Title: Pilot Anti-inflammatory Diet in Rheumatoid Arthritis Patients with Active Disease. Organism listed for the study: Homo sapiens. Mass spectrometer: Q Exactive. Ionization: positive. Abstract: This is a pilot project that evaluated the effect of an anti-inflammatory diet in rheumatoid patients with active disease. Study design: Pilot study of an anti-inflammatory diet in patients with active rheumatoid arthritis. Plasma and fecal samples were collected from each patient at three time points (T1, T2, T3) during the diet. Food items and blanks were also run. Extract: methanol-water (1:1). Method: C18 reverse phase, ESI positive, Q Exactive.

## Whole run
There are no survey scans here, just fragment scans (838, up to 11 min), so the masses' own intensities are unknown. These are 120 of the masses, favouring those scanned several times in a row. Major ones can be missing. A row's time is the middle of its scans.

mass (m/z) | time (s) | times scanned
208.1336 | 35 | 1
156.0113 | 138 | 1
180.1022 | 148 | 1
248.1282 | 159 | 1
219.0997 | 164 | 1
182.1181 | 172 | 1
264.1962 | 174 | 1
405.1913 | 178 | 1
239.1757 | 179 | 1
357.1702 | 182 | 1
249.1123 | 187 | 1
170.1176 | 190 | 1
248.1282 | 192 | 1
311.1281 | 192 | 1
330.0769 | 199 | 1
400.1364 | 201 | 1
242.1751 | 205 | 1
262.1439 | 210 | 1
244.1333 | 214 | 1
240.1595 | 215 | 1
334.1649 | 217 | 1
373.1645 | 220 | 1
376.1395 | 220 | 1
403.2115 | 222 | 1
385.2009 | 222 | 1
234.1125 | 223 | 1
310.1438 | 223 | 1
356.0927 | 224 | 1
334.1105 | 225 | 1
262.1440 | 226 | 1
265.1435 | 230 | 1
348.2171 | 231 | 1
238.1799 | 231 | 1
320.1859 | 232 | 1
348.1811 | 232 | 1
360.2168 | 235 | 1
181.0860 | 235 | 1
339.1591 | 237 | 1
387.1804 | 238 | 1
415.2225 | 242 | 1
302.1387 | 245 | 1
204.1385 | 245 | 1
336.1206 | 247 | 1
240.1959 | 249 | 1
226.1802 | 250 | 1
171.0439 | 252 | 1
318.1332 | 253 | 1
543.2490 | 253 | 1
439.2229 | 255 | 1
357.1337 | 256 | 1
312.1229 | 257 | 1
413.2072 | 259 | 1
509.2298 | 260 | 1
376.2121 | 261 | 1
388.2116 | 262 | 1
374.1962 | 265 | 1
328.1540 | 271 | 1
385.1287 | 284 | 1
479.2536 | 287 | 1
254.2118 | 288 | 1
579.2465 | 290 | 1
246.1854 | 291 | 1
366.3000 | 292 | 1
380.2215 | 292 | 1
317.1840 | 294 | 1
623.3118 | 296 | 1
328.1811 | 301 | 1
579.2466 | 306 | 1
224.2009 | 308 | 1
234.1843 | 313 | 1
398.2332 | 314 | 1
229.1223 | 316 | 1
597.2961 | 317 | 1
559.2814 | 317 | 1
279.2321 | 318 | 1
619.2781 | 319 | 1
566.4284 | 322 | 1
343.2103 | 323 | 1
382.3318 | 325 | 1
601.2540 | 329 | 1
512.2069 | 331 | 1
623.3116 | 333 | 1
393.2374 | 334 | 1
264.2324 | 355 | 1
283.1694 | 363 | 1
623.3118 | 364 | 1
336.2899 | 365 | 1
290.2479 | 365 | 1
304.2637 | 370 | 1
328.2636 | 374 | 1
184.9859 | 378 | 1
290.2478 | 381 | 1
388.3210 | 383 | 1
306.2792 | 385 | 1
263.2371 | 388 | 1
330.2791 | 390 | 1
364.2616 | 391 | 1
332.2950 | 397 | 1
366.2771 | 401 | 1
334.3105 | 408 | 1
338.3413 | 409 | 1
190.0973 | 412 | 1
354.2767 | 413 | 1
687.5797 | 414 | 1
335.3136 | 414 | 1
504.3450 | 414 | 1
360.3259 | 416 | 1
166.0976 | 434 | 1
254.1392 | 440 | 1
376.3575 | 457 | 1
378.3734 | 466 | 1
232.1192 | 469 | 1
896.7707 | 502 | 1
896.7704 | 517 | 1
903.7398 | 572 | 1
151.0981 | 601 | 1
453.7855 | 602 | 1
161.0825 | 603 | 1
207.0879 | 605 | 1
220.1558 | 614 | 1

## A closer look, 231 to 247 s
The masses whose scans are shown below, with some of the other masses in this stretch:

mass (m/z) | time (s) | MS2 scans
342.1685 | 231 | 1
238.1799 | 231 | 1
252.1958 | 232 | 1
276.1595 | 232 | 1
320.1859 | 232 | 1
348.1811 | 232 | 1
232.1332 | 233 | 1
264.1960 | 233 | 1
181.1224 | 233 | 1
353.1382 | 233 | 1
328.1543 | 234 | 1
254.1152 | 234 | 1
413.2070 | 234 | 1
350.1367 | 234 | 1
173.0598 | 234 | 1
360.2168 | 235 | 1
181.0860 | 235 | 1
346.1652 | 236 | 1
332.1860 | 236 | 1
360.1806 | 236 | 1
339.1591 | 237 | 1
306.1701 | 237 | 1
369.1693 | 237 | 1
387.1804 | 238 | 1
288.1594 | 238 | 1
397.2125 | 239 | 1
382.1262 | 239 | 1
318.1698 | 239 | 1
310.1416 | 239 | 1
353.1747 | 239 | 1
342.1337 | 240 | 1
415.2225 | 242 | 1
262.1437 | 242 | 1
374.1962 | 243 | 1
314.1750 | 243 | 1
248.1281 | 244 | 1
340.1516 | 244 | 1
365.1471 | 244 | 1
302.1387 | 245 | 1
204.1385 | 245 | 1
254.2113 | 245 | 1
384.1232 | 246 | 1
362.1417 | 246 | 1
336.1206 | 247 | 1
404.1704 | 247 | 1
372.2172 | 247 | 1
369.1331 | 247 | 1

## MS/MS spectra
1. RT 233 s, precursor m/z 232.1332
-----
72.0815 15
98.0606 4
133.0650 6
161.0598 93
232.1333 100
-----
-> [M+H]+ of C14H17NO2; best candidate, uncertain: Piperlotine A, COc1ccc(C=CC(=O)N2CCCC2)cc1. Confidence 0.60. Class: Cinnamic acids and derivatives.
Possible structures for C14H17NO2 [M+H]+ (probability):
- Piperlotine A, COc1ccc(C=CC(=O)N2CCCC2)cc1 (0.60)
- Pyrrolidine, 1-(m-methoxycinnamoyl)-, COc1cccc(C=CC(=O)N2CCCC2)c1 (0.29)
- other (0.11)
Annotated peaks:
- 72.0815 C4H10N+
- 98.0606 C5H8NO+
- 133.0650 C9H9O+ (C5H9NO lost)
- 161.0598 C10H9O2+ (C4H9N lost)
- 232.1333 C14H18NO2+ precursor

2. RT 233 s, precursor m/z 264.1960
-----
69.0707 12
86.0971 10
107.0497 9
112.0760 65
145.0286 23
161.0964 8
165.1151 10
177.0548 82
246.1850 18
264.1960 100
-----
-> Ion formula C16H26NO2+; adduct and structure open. Confidence 0.96.
Possible structures for C16H25NO2 [M+H]+ (probability):
- (3-hydroxy-1-adamantyl)-piperidin-1-ylmethanone, O=C(N1CCCCC1)C12CC3CC(CC(O)(C3)C1)C2 (0.10)
- CC12COC3(C(=O)N4CCCCC4)CC1CCC32C (0.07)
- other (0.83)
Annotated peaks:
- 69.0707 C5H9+
- 86.0971 C5H12N+
- 107.0497 C7H7O+
- 112.0760 C6H10NO+
- 161.0964 C11H13O+
- 165.1151 C10H15NO+•
- 246.1850 C16H24NO+ (H2O lost)
- 264.1960 C16H26NO2+ precursor

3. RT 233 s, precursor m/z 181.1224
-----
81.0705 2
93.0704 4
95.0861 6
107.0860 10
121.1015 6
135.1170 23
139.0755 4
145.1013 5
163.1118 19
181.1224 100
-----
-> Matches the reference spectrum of Dihydroactinidiolide. Formula C11H16O2, ion [M+H]+, structure CC1(C)CCCC2(C)OC(=O)C=C12. Compound class: Benzofurans.
Annotated peaks:
- 81.0705 C6H9+
- 93.0704 C7H9+ (C4H8O2 lost)
- 95.0861 C7H11+ (C4H6O2 lost)
- 107.0860 C8H11+ (C3H6O2 lost)
- 121.1015 C9H13+ (C2H4O2 lost)
- 135.1170 C10H15+ (CH2O2 lost)
- 139.0755 C8H11O2+ (C3H6 lost)
- 145.1013 C11H13+ (2 H2O lost)
- 163.1118 C11H15O+ (H2O lost)
- 181.1224 C11H17O2+ precursor

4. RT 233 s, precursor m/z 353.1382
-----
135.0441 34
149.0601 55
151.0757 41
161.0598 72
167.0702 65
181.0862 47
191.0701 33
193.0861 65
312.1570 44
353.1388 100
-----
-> Ion formula C21H21O5+; adduct and structure open. Confidence 0.98.
Annotated peaks:
- 135.0441 C8H7O2+
- 149.0601 C9H9O2+
- 151.0757 C9H11O2+
- 161.0598 C10H9O2+
- 167.0702 C9H11O3+
- 181.0862 C10H13O3+
- 191.0701 C11H11O3+
- 193.0861 C11H13O3+
- 353.1388 C21H21O5+ precursor

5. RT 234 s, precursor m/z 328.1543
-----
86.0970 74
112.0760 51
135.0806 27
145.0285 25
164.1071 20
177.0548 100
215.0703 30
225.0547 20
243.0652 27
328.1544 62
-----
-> Ion formula C19H22NO4+; adduct and structure open. Confidence 1.00. Class: Benzodioxoles.
Annotated peaks:
- 86.0970 C5H12N+
- 112.0760 C6H10NO+
- 135.0806 C9H11O+
- 145.0285 C9H5O2+
- 164.1071 C10H14NO+
- 177.0548 C10H9O3+
- 215.0703 C13H11O3+
- 225.0547 C14H9O3+
- 243.0652 C14H11O4+ (C5H11N lost)
- 328.1544 C19H22NO4+ precursor

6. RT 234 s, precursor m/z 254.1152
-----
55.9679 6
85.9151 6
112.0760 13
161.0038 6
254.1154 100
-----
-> Comes out with scan 1, and together they fit one molecule, C14H17NO2, as [M+H]+ there and [M+Na]+ here. That would make the ion C14H17NNaO2+.

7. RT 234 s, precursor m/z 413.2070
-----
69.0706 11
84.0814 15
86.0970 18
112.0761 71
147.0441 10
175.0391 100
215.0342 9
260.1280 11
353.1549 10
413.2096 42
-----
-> Best ion formula, uncertain: C23H29N2O5+. Confidence 0.74.
Annotated peaks:
- 69.0706 C5H9+
- 84.0814 C5H10N+
- 86.0970 C5H12N+
- 112.0761 C6H10NO+
- 147.0441 C9H7O2+
- 175.0391 C10H7O3+
- 215.0342 C12H7O4+
- 260.1280 C15H18NO3+
- 413.2096 C23H29N2O5+ precursor

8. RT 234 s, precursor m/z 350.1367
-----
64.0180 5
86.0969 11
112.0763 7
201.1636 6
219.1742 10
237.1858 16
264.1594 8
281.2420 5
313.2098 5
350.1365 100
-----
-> Ion formula C19H21NNaO4+; adduct and structure open. Another ion of the same compound would help confirm this.

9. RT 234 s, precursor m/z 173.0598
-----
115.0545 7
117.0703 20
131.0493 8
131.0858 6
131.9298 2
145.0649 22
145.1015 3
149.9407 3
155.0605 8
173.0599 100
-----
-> Ion formula C11H9O2+; adduct and structure open. Confidence 1.00.
Annotated peaks:
- 115.0545 C9H7+ (C2H2O2 lost)
- 117.0703 C9H9+ (C2O2 lost)
- 131.0493 C9H7O+ (C2H2O lost)
- 145.0649 C10H9O+ (CO lost)
- 173.0599 C11H9O2+ precursor

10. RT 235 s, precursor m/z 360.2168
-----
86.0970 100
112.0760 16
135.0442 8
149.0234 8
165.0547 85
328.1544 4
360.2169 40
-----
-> Ion formula C21H30NO4+; adduct and structure open. Confidence 0.93.
Annotated peaks:
- 86.0970 C5H12N+
- 112.0760 C6H10NO+
- 135.0442 C8H7O2+
- 149.0234 C8H5O3+
- 165.0547 C9H9O3+
- 360.2169 C21H30NO4+ precursor

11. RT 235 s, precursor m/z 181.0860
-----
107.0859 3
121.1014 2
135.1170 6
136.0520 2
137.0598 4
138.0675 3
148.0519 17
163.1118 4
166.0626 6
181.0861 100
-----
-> Ion formula C10H13O3+; adduct and structure open. Confidence 1.00.
Possible structures for C10H14O4 [M+H-H2O]+ (probability):
- 3,4,5-Trimethoxybenzyl alcohol, COc1cc(CO)cc(OC)c1OC (0.45)
- (2,3,4-trimethoxyphenyl)methanol, COc1ccc(CO)c(OC)c1OC (0.03)
- other (0.52)
Annotated peaks:
- 107.0859 C8H11+ (C2H2O3 lost)
- 137.0598 C8H9O2+ (C2H4O lost)
- 138.0675 C8H10O2+•
- 148.0519 C9H8O2+•
- 166.0626 C9H10O3+•
- 181.0861 C10H13O3+ precursor

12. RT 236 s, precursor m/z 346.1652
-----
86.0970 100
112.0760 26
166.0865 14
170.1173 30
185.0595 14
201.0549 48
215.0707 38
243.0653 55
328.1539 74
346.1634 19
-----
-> Ion C19H24NO5+, likely [M+H]+ of C19H23NO5; structure open. Confidence 0.82.
Possible structures for C19H23NO5 [M+H]+ (probability):
- O=C(C=CC(O)C(O)C=Cc1ccc2c(c1)OCO2)N1CCCCC1 (in silico) (0.19)
- other (0.81)
Annotated peaks:
- 86.0970 C5H12N+
- 112.0760 C6H10NO+
- 166.0865 C9H12NO2+
- 170.1173 C9H16NO2+
- 185.0595 C12H9O2+
- 201.0549 C12H9O3+
- 215.0707 C13H11O3+
- 243.0653 C14H11O4+
- 328.1539 C19H22NO4+ (H2O lost)
- 346.1634 C19H24NO5+ precursor

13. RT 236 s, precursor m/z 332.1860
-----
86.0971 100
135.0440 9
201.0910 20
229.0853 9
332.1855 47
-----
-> Ion formula C19H26NO4+; adduct and structure open. Confidence 0.99. Class: Benzodioxoles.
Annotated peaks:
- 86.0971 C5H12N+
- 135.0440 C8H7O2+
- 201.0910 C13H13O2+
- 332.1855 C19H26NO4+ precursor

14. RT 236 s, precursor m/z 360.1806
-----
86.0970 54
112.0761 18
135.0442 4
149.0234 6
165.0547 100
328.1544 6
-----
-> Ion formula C20H26NO5+; adduct and structure open. Confidence 0.98.
Annotated peaks:
- 86.0970 C5H12N+
- 112.0761 C6H10NO+
- 135.0442 C8H7O2+
- 149.0234 C8H5O3+
- 165.0547 C9H9O3+
- 328.1544 C19H22NO4+ (CH4O lost)

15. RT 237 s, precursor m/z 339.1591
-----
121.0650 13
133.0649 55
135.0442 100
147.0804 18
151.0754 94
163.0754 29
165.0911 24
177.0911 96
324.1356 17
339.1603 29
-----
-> Ion formula C21H23O4+; adduct and structure open. Confidence 0.99.
Annotated peaks:
- 121.0650 C8H9O+
- 133.0649 C9H9O+
- 135.0442 C8H7O2+
- 147.0804 C10H11O+
- 151.0754 C9H11O2+
- 163.0754 C10H11O2+
- 165.0911 C10H13O2+
- 177.0911 C11H13O2+
- 324.1356 C20H20O4+•
- 339.1603 C21H23O4+ precursor

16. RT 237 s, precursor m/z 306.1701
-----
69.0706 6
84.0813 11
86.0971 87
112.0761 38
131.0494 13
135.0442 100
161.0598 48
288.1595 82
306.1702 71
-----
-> Ion C17H24NO4+, likely [M+H]+ of C17H23NO4; structure open. Confidence 0.97. Class: Benzodioxoles.
Annotated peaks:
- 69.0706 C5H9+
- 84.0813 C5H10N+
- 86.0971 C5H12N+
- 112.0761 C6H10NO+
- 131.0494 C9H7O+
- 135.0442 C8H7O2+
- 161.0598 C10H9O2+
- 288.1595 C17H22NO3+ (H2O lost)
- 306.1702 C17H24NO4+ precursor

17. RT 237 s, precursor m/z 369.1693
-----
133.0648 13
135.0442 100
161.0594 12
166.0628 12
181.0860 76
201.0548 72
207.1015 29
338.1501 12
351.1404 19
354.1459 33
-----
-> Best ion formula, uncertain: C22H25O5+. Confidence 0.80.
Annotated peaks:
- 133.0648 C9H9O+
- 135.0442 C8H7O2+
- 161.0594 C10H9O2+
- 166.0628 C9H10O3+•
- 181.0860 C10H13O3+
- 201.0548 C12H9O3+
- 207.1015 C12H15O3+
- 354.1459 C21H22O5+•

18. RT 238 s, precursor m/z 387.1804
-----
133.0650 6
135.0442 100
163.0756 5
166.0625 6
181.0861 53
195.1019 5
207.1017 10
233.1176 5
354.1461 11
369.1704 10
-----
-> [M+H]+ of C22H26O6; a weak lead is Burseran, COc1cc(CC2COCC2Cc2ccc3c(c2)OCO3)cc(OC)c1OC or something close to it. Confidence 0.50.
Possible structures (probability):
- Burseran, COc1cc(CC2COCC2Cc2ccc3c(c2)OCO3)cc(OC)c1OC as [M+H]+ (0.21)
- dihydroclusin, COc1cc(CC(CO)C(CO)Cc2ccc3c(c2)OCO3)cc(OC)c1OC as [M+H-H2O]+ (0.18)
- other (0.61)
Annotated peaks:
- 133.0650 C9H9O+
- 135.0442 C8H7O2+
- 163.0756 C10H11O2+
- 181.0861 C10H13O3+
- 195.1019 C11H15O3+
- 207.1017 C12H15O3+
- 233.1176 C14H17O3+
- 354.1461 C21H22O5+•
- 369.1704 C22H25O5+ (H2O lost)

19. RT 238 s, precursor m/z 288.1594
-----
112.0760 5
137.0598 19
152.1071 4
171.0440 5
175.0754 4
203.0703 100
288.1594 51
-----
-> Comes out with scan 16, and the two masses fit one molecule, C17H23NO4, as [M+H]+ there and [M+H-H2O]+ here. The ion is then C17H22NO3+.
Annotated peaks:
- 112.0760 C6H10NO+
- 137.0598 C8H9O2+
- 152.1071 C9H14NO+
- 171.0440 C11H7O2+
- 175.0754 C11H11O2+
- 203.0703 C12H11O3+ (C5H11N lost)
- 288.1594 C17H22NO3+ precursor

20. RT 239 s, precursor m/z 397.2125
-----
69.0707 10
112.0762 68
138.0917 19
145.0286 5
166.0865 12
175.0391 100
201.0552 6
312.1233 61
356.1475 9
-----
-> Ion C23H29N2O4+, likely [M+H]+ of C23H28N2O4; structure open. Confidence 0.74.
Annotated peaks:
- 69.0707 C5H9+
- 112.0762 C6H10NO+
- 138.0917 C8H12NO+
- 145.0286 C9H5O2+
- 166.0865 C9H12NO2+
- 175.0391 C10H7O3+
- 201.0552 C12H9O3+
- 312.1233 C18H18NO4+ (C5H11N lost)

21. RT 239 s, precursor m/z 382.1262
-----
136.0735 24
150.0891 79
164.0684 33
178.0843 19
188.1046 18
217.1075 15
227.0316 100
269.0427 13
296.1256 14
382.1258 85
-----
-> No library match. Formula candidates: C19H19F3NO4+, score 0.42; C19H21NNaO6+, score 0.30. Mass differences fit C3H2O3 to 296.1256.

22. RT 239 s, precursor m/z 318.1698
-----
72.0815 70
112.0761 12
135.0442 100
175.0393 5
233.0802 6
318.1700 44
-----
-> Ion formula C18H24NO4+; adduct and structure open. Confidence 0.99. Class: Benzodioxoles.
Annotated peaks:
- 72.0815 C4H10N+
- 112.0761 C6H10NO+
- 135.0442 C8H7O2+
- 175.0393 C10H7O3+
- 318.1700 C18H24NO4+ precursor

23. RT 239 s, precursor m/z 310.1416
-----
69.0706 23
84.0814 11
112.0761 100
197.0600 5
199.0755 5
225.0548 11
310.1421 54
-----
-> [M+Na]+ of C17H21NO3; best candidate, uncertain: Feruperin, COc1cc(C=CC=CC(=O)N2CCCCC2)ccc1O. Confidence 0.56. Class: Phenols. Another ion of the same compound would help confirm this.
Annotated peaks:
- 69.0706 C5H9+
- 84.0814 C5H10N+
- 112.0761 C6H10NO+
- 197.0600 C13H9O2+
- 199.0755 C13H11O2+
- 310.1421 C17H21NNaO3+ precursor

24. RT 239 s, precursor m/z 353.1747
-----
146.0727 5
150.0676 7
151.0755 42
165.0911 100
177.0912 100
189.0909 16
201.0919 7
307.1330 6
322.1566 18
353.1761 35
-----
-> Best ion formula, uncertain: C22H25O4+. Confidence 0.82.
Annotated peaks:
- 151.0755 C9H11O2+
- 165.0911 C10H13O2+
- 177.0912 C11H13O2+
- 189.0909 C12H13O2+
- 201.0919 C13H13O2+
- 307.1330 C20H19O3+ (C2H6O lost)
- 322.1566 C21H22O3+•
- 353.1761 C22H25O4+ precursor

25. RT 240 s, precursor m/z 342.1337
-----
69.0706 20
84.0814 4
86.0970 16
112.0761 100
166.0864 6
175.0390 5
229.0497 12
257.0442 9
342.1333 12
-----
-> Ion formula C19H20NO5+; adduct and structure open. Confidence 0.98.
Annotated peaks:
- 69.0706 C5H9+
- 84.0814 C5H10N+
- 86.0970 C5H12N+
- 112.0761 C6H10NO+
- 166.0864 C9H12NO2+
- 175.0390 C10H7O3+
- 229.0497 C13H9O4+
- 257.0442 C14H9O5+ (C5H11N lost)
- 342.1333 C19H20NO5+ precursor

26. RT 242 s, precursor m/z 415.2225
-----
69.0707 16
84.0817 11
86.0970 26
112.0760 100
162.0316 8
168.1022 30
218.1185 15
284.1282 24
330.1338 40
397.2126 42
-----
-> Ion C23H31N2O5+, likely [M+H]+ of C23H30N2O5; structure open. Confidence 0.71. Class: Benzodioxoles.
Annotated peaks:
- 69.0707 C5H9+
- 84.0817 C5H10N+
- 86.0970 C5H12N+
- 112.0760 C6H10NO+
- 168.1022 C9H14NO2+
- 218.1185 C13H16NO2+
- 284.1282 C17H18NO3+
- 330.1338 C18H20NO5+ (C5H11N lost)
- 397.2126 C23H29N2O4+ (H2O lost)

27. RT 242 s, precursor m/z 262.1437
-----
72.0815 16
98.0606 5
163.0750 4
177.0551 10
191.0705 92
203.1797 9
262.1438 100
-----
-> Ion C15H20NO3+, likely [M+H]+ of C15H19NO3; structure open. Confidence 0.96. Class: Cinnamic acids and derivatives.
Possible structures for C15H19NO3 [M+H]+ (probability):
- 3-(3,5-dimethoxyphenyl)-1-pyrrolidin-1-ylprop-2-en-1-one, COc1cc(C=CC(=O)N2CCCC2)cc(OC)c1 (0.22)
- 3-(2,4-dimethoxyphenyl)-1-pyrrolidin-1-ylprop-2-en-1-one, COc1ccc(C=CC(=O)N2CCCC2)c(OC)c1 (0.13)
- other (0.65)
Annotated peaks:
- 72.0815 C4H10N+
- 98.0606 C5H8NO+
- 163.0750 C10H11O2+ (C5H9NO lost)
- 177.0551 C10H9O3+ (C5H11N lost)
- 191.0705 C11H11O3+ (C4H9N lost)
- 262.1438 C15H20NO3+ precursor

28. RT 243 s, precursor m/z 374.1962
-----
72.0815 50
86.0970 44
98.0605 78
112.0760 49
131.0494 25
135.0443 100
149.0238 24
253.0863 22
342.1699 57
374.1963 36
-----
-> Ion C21H28NO5+, likely [M+H]+ of C21H27NO5; structure open. Confidence 0.94. Class: Benzodioxoles.
Possible structures for C21H27NO5 [M+H]+ (probability):
- O=C(C=CC=CCCC(O)C(O)c1ccc2c(c1)OCO2)N1CCCCC1 (0.18)
- other (0.82)
Annotated peaks:
- 72.0815 C4H10N+
- 86.0970 C5H12N+
- 98.0605 C5H8NO+
- 112.0760 C6H10NO+
- 131.0494 C9H7O+
- 135.0443 C8H7O2+
- 149.0238 C8H5O3+
- 342.1699 C20H24NO4+ (CH4O lost)
- 374.1963 C21H28NO5+ precursor

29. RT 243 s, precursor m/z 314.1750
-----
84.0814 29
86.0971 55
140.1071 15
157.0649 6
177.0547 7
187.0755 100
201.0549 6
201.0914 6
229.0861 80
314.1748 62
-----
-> Ion formula C19H24NO3+; adduct and structure open. Confidence 0.95. Class: Benzodioxoles.
Annotated peaks:
- 84.0814 C5H10N+
- 86.0971 C5H12N+
- 140.1071 C8H14NO+
- 157.0649 C11H9O+
- 177.0547 C10H9O3+
- 187.0755 C12H11O2+
- 201.0549 C12H9O3+
- 201.0914 C13H13O2+
- 229.0861 C14H13O3+ (C5H11N lost)
- 314.1748 C19H24NO3+ precursor

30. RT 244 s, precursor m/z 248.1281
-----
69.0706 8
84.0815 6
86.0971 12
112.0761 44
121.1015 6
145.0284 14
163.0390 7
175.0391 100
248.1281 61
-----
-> Likely Fagaramide, CC(C)CNC(=O)C=Cc1ccc2c(c1)OCO2 (C14H17NO3, [M+H]+). Confidence 0.76. Class: Benzodioxoles.
Possible structures for C14H17NO3 [M+H]+ (probability):
- Fagaramide, CC(C)CNC(=O)C=Cc1ccc2c(c1)OCO2 (0.76)
- 3-(1,3-benzodioxol-5-yl)-N-butylprop-2-enamide, CCCCNC(=O)C=Cc1ccc2c(c1)OCO2 (0.04)
- other (0.20)
Annotated peaks:
- 69.0706 C5H9+
- 84.0815 C5H10N+
- 86.0971 C5H12N+
- 112.0761 C6H10NO+
- 121.1015 C9H13+
- 145.0284 C9H5O2+
- 163.0390 C9H7O3+ caffeoyl acylium
- 175.0391 C10H7O3+ from *C(=O)C=Cc1ccc2c(c1)OCO2
- 248.1281 C14H18NO3+ precursor

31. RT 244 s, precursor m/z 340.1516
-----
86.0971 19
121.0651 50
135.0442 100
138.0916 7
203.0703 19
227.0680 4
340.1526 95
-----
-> Ion C18H23NNaO4+, likely [M+Na]+ of C18H23NO4; structure open. Confidence 0.82. Class: Benzodioxoles. Another ion of the same compound would help confirm this.
Annotated peaks:
- 86.0971 C5H12N+
- 121.0651 C8H9O+
- 135.0442 C8H7O2+
- 138.0916 C8H12NO+
- 203.0703 C12H11O3+
- 227.0680 C12H12NaO3+
- 340.1526 C18H23NNaO4+ precursor

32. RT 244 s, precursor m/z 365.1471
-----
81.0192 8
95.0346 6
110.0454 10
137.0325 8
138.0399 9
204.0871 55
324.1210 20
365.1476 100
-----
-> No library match. Formula candidates: C19H22N2NaO4+, score 0.10.

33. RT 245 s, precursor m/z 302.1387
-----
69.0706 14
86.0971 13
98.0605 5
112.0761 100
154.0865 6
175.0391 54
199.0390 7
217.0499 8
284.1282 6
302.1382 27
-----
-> Ion C17H20NO4+, likely [M+H]+ of C17H19NO4; structure open. Confidence 0.90.
Annotated peaks:
- 69.0706 C5H9+
- 86.0971 C5H12N+
- 98.0605 C5H8NO+
- 112.0761 C6H10NO+
- 154.0865 C8H12NO2+
- 175.0391 C10H7O3+
- 199.0390 C12H7O3+
- 217.0499 C12H9O4+ (C5H11N lost)
- 284.1282 C17H18NO3+ (H2O lost)
- 302.1382 C17H20NO4+ precursor

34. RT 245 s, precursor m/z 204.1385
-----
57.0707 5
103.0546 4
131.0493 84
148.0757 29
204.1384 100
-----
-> Ion C13H18NO+, likely [M+H]+ of C13H17NO; structure open. Confidence 0.98. Class: Cinnamic acids and derivatives.
Possible structures for C13H17NO [M+H]+ (probability):
- CC(C)CNC(=O)C=Cc1ccccc1 (0.35)
- N-butyl-3-phenylprop-2-enamide, CCCCNC(=O)C=Cc1ccccc1 (0.08)
- other (0.57)
Annotated peaks:
- 57.0707 C4H9+
- 103.0546 C8H7+
- 131.0493 C9H7O+ (C4H11N lost)
- 148.0757 C9H10NO+ (C4H8 lost)
- 204.1384 C13H18NO+ precursor

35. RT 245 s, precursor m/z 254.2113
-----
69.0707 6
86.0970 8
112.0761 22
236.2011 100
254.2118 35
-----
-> Ion formula C15H28NO2+; adduct and structure open. Confidence 0.97. Class: Piperidines.
Annotated peaks:
- 69.0707 C5H9+
- 86.0970 C5H12N+
- 112.0761 C6H10NO+
- 236.2011 C15H26NO+ (H2O lost)
- 254.2118 C15H28NO2+ precursor

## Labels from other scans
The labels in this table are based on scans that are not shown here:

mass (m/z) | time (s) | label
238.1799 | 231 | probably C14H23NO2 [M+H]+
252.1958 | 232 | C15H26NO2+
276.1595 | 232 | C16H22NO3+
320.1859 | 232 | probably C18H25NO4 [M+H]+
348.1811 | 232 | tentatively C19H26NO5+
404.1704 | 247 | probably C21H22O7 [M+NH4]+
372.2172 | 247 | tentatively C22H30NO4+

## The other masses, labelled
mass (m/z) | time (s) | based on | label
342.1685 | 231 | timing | probably [M+Na]+ of the molecule that gives 320.1859 (C18H25NO4)
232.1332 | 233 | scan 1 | tentatively Piperlotine A, C14H17NO2 [M+H]+
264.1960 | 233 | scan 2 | C16H26NO2+
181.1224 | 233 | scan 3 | putatively Dihydroactinidiolide, C11H16O2 [M+H]+
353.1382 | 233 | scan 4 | C21H21O5+
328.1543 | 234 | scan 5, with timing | probably [M+H-H2O]+ of the molecule that gives 346.1652 (C19H23NO5)
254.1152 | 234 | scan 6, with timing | probably [M+Na]+ of the molecule that gives 232.1332 (tentatively Piperlotine A)
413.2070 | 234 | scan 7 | tentatively C23H29N2O5+
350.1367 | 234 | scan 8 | probably C19H21NNaO4+
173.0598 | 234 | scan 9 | C11H9O2+
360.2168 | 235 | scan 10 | C21H30NO4+
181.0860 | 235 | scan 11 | C10H13O3+
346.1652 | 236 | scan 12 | probably C19H23NO5 [M+H]+
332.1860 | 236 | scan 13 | C19H26NO4+
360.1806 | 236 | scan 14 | C20H26NO5+
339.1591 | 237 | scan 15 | C21H23O4+
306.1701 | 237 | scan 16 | probably C17H23NO4 [M+H]+
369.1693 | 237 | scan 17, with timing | probably [M+H-H2O]+ of the molecule that gives 387.1804 (tentatively Burseran or an isomer)
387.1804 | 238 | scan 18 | tentatively Burseran or an isomer, C22H26O6 [M+H]+
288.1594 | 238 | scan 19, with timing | probably [M+H]+ of the molecule that gives 310.1416 (tentatively Feruperin)
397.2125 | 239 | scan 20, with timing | probably [M+H-H2O]+ of the molecule that gives 415.2225 (C23H30N2O5)
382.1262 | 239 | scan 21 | unassigned
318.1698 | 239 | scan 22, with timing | probably [M+H]+ of the molecule that gives 340.1516 (C18H23NO4)
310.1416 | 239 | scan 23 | tentatively Feruperin, C17H21NO3 [M+Na]+
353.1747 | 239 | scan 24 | tentatively C22H25O4+
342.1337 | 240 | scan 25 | C19H20NO5+
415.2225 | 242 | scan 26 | probably C23H30N2O5 [M+H]+
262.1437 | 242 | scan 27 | probably C15H19NO3 [M+H]+
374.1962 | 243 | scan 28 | probably C21H27NO5 [M+H]+
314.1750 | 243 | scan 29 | C19H24NO3+
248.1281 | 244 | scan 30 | likely Fagaramide, C14H17NO3 [M+H]+
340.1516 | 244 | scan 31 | probably C18H23NO4 [M+Na]+
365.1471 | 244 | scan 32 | unassigned
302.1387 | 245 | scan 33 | probably C17H19NO4 [M+H]+
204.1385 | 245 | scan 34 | probably C13H17NO [M+H]+
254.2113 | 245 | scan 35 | C15H28NO2+
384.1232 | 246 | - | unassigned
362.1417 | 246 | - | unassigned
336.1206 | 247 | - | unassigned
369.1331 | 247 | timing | probably [M+H-H2O]+ of the molecule that gives 404.1704 (C21H22O7)

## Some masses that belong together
- At 232 s, 2 masses probably come from one molecule, C18H25NO4: 320.1859 [M+H]+ and 342.1685 [M+Na]+.
- At 233 s, 2 masses probably come from one molecule, tentatively Piperlotine A (C14H17NO2): 232.1332 [M+H]+ and 254.1152 [M+Na]+.
- At 236 s, 2 masses probably come from one molecule, C19H23NO5: 346.1652 [M+H]+ and 328.1543 [M+H-H2O]+.
- At 238 s, 2 masses probably come from one molecule, tentatively Burseran or an isomer (C22H26O6): 387.1804 [M+H]+ and 369.1693 [M+H-H2O]+.
- At 239 s, 2 masses probably come from one molecule, tentatively Feruperin (C17H21NO3): 310.1416 [M+Na]+ and 288.1594 [M+H]+.
- At 242 s, 2 masses probably come from one molecule, C23H30N2O5: 415.2225 [M+H]+ and 397.2125 [M+H-H2O]+.
- At 244 s, 2 masses probably come from one molecule, C18H23NO4: 340.1516 [M+Na]+ and 318.1698 [M+H]+.
- At 247 s, 2 masses probably come from one molecule, C21H22O7: 404.1704 [M+NH4]+ and 369.1331 [M+H-H2O]+.